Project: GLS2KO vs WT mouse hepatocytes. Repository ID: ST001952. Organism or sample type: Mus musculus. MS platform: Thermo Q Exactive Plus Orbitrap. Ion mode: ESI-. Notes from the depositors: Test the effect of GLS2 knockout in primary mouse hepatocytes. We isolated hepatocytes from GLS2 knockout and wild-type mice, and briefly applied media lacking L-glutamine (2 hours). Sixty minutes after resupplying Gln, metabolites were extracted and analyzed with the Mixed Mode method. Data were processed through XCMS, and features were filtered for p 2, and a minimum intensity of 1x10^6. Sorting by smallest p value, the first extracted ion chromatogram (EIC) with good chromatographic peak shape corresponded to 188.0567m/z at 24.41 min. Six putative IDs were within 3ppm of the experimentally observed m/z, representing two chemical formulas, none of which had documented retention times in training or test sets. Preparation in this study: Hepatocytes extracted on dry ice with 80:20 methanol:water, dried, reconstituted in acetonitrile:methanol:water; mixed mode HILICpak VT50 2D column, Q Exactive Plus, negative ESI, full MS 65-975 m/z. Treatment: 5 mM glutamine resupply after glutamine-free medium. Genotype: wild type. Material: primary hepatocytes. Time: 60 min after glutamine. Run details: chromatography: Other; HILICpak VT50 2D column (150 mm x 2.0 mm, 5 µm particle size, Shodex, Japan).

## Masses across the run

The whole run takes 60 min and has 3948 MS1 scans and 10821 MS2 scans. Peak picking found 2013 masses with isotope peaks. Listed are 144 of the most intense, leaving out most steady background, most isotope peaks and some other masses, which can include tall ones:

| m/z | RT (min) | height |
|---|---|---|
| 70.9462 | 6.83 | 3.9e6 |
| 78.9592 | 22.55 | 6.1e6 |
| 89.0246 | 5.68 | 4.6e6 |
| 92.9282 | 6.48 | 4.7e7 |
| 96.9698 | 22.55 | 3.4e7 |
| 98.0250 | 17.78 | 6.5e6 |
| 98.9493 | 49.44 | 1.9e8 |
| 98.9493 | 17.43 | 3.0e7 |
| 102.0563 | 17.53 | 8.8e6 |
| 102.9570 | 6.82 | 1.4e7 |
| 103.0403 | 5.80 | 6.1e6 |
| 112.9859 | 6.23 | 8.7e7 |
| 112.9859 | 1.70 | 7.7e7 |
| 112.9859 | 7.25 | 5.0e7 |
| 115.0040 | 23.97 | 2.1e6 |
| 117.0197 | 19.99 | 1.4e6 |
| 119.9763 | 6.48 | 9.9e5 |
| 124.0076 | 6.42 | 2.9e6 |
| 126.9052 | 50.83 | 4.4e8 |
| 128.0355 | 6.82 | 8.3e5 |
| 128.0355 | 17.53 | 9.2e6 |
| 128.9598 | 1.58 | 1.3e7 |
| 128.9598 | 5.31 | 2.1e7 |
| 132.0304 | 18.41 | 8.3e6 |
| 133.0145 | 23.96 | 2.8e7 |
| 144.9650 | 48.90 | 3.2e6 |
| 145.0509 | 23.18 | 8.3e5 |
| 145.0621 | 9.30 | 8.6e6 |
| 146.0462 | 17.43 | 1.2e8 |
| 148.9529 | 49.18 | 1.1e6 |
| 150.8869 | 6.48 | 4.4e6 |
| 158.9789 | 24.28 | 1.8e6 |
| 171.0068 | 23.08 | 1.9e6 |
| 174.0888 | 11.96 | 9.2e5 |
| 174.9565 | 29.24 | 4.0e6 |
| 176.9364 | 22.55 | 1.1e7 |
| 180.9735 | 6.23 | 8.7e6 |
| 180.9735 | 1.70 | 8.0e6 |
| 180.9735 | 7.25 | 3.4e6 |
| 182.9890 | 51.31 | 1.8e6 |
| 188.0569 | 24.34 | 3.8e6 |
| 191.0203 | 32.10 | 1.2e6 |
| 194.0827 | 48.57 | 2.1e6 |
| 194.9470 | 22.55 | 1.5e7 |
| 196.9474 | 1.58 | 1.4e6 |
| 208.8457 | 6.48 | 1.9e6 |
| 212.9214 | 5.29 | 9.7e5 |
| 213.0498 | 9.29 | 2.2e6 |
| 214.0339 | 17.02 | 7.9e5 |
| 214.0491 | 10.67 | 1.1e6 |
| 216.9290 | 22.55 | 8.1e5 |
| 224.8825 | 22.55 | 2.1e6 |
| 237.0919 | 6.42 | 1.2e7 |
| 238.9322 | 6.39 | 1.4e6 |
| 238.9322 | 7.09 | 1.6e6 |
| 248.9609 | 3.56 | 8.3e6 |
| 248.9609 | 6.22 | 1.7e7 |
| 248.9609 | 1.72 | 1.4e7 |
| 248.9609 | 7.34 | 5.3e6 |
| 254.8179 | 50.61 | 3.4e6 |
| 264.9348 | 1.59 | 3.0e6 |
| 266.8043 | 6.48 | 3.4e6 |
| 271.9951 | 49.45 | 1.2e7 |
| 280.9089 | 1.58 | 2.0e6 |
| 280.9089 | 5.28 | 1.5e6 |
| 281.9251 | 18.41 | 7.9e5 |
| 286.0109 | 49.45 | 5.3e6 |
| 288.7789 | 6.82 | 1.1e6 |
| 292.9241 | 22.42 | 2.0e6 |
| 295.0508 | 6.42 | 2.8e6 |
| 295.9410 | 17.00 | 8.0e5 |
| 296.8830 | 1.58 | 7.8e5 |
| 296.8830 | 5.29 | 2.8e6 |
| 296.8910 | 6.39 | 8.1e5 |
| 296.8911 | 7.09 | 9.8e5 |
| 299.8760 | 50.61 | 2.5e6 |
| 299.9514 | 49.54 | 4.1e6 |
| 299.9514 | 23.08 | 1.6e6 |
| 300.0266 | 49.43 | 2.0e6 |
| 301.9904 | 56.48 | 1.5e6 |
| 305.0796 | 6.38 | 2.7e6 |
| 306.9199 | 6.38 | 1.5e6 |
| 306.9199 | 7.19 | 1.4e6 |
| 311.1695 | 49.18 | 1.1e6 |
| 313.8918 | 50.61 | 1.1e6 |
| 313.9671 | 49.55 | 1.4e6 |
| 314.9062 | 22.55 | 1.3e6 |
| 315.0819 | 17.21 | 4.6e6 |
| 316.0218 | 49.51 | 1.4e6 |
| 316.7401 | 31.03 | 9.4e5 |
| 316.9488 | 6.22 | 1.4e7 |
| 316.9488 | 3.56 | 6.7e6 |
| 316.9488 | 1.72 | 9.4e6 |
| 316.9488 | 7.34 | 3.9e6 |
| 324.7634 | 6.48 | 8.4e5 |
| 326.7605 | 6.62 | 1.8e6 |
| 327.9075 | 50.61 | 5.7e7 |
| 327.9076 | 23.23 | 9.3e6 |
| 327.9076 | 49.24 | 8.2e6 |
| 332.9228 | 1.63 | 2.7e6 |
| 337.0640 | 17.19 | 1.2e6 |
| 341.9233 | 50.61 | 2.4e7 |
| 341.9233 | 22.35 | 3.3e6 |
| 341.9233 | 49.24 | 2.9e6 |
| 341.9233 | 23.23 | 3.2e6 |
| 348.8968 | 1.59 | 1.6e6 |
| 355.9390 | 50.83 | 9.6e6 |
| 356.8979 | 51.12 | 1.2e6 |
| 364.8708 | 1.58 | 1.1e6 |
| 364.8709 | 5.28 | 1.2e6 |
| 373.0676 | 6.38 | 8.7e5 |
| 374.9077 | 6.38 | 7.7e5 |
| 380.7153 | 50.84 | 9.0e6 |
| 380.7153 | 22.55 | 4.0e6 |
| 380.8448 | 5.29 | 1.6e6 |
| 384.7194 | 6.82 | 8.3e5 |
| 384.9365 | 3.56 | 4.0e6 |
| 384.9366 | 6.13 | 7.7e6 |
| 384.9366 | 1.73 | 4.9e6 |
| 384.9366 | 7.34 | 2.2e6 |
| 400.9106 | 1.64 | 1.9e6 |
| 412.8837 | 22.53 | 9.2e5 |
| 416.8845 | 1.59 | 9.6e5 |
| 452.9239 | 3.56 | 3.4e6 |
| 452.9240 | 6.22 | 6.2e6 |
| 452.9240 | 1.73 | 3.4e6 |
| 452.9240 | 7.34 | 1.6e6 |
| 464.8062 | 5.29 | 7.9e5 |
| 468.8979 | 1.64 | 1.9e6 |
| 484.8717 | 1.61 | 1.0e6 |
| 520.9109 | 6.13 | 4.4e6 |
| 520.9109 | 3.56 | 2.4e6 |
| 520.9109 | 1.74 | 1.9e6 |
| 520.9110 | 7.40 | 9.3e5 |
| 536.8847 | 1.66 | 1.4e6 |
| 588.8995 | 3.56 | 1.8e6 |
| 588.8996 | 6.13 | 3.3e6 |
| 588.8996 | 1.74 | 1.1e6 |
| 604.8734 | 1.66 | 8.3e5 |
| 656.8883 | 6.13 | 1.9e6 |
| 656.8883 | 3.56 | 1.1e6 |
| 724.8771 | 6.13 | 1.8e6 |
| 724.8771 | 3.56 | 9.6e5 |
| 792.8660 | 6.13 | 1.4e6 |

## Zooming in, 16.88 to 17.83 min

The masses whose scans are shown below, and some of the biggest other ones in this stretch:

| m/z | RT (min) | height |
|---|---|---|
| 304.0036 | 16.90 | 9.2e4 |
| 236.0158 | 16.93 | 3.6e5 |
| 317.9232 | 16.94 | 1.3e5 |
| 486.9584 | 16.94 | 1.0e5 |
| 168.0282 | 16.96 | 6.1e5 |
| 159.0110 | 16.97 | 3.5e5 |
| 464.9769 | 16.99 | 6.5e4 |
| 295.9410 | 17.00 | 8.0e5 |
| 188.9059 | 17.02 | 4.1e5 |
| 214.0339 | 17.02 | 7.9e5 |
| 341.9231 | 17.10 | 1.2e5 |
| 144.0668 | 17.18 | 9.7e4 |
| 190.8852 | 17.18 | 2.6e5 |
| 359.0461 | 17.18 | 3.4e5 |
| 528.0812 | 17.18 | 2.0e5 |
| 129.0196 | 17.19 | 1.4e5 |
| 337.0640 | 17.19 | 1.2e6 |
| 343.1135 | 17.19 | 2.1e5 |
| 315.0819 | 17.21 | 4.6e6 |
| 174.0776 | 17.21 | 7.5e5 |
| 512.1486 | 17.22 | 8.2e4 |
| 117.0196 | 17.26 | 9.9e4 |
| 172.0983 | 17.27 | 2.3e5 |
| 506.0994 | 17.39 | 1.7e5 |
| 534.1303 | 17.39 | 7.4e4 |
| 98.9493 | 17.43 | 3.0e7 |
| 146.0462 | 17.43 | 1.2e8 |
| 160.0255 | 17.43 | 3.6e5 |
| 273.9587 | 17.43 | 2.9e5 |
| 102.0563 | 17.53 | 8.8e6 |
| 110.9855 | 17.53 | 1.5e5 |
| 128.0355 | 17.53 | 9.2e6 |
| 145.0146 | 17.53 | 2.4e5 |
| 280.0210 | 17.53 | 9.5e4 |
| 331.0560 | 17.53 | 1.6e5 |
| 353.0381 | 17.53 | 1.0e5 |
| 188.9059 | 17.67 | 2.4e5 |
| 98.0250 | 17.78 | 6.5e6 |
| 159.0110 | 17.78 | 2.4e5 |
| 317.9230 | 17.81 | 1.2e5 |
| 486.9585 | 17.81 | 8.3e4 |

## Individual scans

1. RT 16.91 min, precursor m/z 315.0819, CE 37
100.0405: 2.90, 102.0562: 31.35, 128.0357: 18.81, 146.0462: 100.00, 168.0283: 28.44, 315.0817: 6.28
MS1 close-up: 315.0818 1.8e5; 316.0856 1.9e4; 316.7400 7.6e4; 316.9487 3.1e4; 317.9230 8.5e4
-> Candidate ion formulas, none certain: C12H15N2O8-, score 0.34.

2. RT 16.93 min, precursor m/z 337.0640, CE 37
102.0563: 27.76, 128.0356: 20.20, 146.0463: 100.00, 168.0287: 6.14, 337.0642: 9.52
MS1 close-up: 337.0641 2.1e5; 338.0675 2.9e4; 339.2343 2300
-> Candidate ion formulas, none certain: C9H13N4O10-, score 0.32.

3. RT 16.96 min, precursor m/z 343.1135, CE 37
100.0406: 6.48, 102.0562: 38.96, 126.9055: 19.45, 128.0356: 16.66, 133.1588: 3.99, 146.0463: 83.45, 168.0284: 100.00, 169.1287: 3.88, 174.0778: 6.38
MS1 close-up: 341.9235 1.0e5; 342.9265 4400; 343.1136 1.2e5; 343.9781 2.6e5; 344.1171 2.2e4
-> Candidate ion formulas, none certain: C14H19N2O8-, score 0.21.

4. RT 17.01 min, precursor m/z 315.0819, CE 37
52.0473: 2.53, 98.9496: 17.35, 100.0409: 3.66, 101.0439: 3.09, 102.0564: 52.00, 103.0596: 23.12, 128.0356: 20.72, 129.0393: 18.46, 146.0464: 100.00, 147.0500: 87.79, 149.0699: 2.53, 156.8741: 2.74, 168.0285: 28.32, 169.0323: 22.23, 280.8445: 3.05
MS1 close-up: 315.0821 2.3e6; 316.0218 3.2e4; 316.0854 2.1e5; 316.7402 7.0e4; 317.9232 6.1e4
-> Not annotated.

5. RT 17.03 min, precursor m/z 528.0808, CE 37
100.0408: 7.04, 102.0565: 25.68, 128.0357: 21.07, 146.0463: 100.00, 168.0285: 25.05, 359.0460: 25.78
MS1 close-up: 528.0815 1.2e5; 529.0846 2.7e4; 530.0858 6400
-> Candidate ion formulas, none certain: C21H22NO13S-, score 0.40; C24H18NO13-, score 0.30.

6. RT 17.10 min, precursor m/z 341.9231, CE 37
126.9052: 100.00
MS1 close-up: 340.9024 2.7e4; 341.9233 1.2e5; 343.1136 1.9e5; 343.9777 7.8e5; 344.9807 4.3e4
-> Reads as inorganic or metal-containing ion. Confidence 0.65.

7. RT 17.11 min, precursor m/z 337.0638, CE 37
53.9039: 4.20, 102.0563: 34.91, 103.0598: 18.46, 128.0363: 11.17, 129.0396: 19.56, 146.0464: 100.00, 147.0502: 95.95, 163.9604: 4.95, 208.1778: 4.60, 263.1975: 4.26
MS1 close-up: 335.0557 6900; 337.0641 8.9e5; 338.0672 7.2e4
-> Unassigned.

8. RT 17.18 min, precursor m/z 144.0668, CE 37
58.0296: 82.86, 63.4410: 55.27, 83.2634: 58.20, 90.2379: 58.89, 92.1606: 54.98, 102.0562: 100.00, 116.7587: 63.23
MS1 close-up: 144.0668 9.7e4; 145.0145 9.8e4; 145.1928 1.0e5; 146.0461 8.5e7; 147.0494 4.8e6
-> Tentatively 4-acetamidobutanoate, CC(=O)NCCCC(=O)O (C6H11NO3, [M-H]-). Much of the strong signal is not assigned to this ion.

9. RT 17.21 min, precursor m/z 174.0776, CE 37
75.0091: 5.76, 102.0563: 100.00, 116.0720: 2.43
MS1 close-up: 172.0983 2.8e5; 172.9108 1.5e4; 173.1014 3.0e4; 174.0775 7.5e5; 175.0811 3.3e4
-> C7H12NO4-; most likely C7H13NO4 as [M-H]-. No structure assigned. Confidence 0.98.
Peak formulas, by exact mass:
- 102.0563 C4H8NO2- loss of C3H4O2
- 75.0091 C2H3O3- loss of C5H9NO

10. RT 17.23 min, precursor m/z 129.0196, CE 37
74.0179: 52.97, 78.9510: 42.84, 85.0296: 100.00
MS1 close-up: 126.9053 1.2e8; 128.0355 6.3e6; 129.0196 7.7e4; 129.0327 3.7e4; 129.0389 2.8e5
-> C5H5O4-; most likely C5H6O4 as [M-H]-. No structure assigned. Confidence 0.84. The spectrum may be mixed.
Peak formulas, by exact mass:
- 85.0296 C4H5O2- loss of CO2

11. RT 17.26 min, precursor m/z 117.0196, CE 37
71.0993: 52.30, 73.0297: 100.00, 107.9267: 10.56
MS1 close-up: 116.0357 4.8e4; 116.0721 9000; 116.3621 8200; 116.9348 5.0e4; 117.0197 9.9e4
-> C4H5O4-; most likely C4H6O4 as [M-H]-. No structure assigned. Confidence 0.93.
Structure candidates for C4H6O4 [M-H]-, most likely first:
- 36% Succinic acid, O=C(O)CCC(=O)O
- 7% 2-(2-hydroxyoxiran-2-yl)acetic acid, O=C(O)CC1(O)CO1
- 6% Methylmalonic acid, CC(C(=O)O)C(=O)O
- 51% something else
Peak formulas, by exact mass:
- 73.0297 C3H5O2- loss of CO2

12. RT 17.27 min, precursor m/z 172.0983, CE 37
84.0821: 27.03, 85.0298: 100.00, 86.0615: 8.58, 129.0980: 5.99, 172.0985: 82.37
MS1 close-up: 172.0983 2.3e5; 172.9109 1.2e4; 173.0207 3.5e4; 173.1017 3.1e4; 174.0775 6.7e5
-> C8H14NO3-; most likely C8H15NO3 as [M-H]-. No structure assigned. Confidence 0.99.
Structure candidates for C8H15NO3 [M-H]-, most likely first:
- 33% CC(C)(C(=O)O)N1CCOCC1
- 67% something else
Peak formulas, by exact mass:
- 172.0985 C8H14NO3- precursor
- 86.0615 C4H8NO- loss of C4H6O2
- 85.0298 C4H5O2- loss of C4H9NO
- 84.0821 C5H10N- loss of C3H4O3

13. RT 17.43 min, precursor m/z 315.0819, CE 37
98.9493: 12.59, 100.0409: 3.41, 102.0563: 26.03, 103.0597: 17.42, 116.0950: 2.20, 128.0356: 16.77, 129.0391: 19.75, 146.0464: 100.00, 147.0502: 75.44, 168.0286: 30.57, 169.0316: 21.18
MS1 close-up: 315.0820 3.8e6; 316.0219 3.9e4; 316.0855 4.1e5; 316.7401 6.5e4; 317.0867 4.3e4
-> Not annotated.

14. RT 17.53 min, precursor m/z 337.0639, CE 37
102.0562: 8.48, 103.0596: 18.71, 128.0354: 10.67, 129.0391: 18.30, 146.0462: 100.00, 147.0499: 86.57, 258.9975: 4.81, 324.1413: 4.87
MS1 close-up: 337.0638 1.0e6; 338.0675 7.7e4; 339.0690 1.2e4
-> No confident match or formula.

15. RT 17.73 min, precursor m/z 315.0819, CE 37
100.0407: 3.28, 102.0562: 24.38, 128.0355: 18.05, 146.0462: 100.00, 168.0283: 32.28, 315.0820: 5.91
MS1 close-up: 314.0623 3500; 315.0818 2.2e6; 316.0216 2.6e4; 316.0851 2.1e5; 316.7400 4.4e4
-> Candidate ion formulas, none certain: C12H15N2O8-, score 0.44.

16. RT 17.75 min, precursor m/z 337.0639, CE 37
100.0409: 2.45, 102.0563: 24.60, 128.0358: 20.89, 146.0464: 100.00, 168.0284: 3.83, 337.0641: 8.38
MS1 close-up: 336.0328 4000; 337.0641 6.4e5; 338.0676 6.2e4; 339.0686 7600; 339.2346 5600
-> Candidate ion formulas, none certain: C9H13N4O10-, score 0.48.

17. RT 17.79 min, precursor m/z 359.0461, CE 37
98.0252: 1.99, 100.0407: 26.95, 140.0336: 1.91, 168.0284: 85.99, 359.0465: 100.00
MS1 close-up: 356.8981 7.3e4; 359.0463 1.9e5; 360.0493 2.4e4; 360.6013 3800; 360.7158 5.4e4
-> Candidate ion formulas, none certain: C15H11N4O5S-, score 0.21.

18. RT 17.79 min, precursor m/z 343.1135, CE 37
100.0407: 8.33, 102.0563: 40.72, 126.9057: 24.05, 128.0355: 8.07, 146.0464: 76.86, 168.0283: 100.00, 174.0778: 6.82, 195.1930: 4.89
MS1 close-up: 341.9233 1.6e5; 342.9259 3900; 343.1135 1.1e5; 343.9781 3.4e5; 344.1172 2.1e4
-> Candidate ion formulas, none certain: C14H19N2O8-, score 0.20.

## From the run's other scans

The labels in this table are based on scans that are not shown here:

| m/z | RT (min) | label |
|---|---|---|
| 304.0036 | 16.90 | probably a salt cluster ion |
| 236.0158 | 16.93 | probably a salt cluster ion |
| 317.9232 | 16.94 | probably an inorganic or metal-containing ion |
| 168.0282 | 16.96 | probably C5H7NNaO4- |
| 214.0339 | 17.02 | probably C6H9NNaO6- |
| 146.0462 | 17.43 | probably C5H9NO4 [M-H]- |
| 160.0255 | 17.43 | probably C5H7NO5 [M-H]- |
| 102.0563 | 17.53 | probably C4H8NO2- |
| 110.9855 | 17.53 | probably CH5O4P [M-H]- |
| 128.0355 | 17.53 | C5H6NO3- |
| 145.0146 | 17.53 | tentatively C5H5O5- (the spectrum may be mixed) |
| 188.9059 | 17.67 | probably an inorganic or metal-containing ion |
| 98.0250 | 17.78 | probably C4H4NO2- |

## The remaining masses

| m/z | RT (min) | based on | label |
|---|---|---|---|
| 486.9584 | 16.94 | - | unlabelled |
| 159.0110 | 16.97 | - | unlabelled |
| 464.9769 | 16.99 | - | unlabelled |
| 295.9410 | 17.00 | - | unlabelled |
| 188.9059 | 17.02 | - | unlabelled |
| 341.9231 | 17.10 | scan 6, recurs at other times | probably an inorganic or metal-containing ion (perhaps background, or a peak's tail) |
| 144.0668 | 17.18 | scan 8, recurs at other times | tentatively 4-acetamidobutanoate, C6H11NO3 [M-H]- (the spectrum may be mixed) (perhaps background, or a peak's tail) |
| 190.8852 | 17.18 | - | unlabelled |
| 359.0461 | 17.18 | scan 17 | unlabelled |
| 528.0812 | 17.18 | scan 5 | unlabelled |
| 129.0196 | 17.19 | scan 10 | probably C5H6O4 [M-H]- (the spectrum may be mixed) |
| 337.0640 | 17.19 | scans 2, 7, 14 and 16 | unlabelled |
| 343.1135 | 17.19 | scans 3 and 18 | unlabelled |
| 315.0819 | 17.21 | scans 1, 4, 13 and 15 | unlabelled |
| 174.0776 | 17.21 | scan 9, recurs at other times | probably C7H13NO4 [M-H]- (perhaps background, or a peak's tail) |
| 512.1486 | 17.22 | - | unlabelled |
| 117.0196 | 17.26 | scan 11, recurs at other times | probably C4H6O4 [M-H]- (perhaps background, or a peak's tail) |
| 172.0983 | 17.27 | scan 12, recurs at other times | probably C8H15NO3 [M-H]- (perhaps background, or a peak's tail) |
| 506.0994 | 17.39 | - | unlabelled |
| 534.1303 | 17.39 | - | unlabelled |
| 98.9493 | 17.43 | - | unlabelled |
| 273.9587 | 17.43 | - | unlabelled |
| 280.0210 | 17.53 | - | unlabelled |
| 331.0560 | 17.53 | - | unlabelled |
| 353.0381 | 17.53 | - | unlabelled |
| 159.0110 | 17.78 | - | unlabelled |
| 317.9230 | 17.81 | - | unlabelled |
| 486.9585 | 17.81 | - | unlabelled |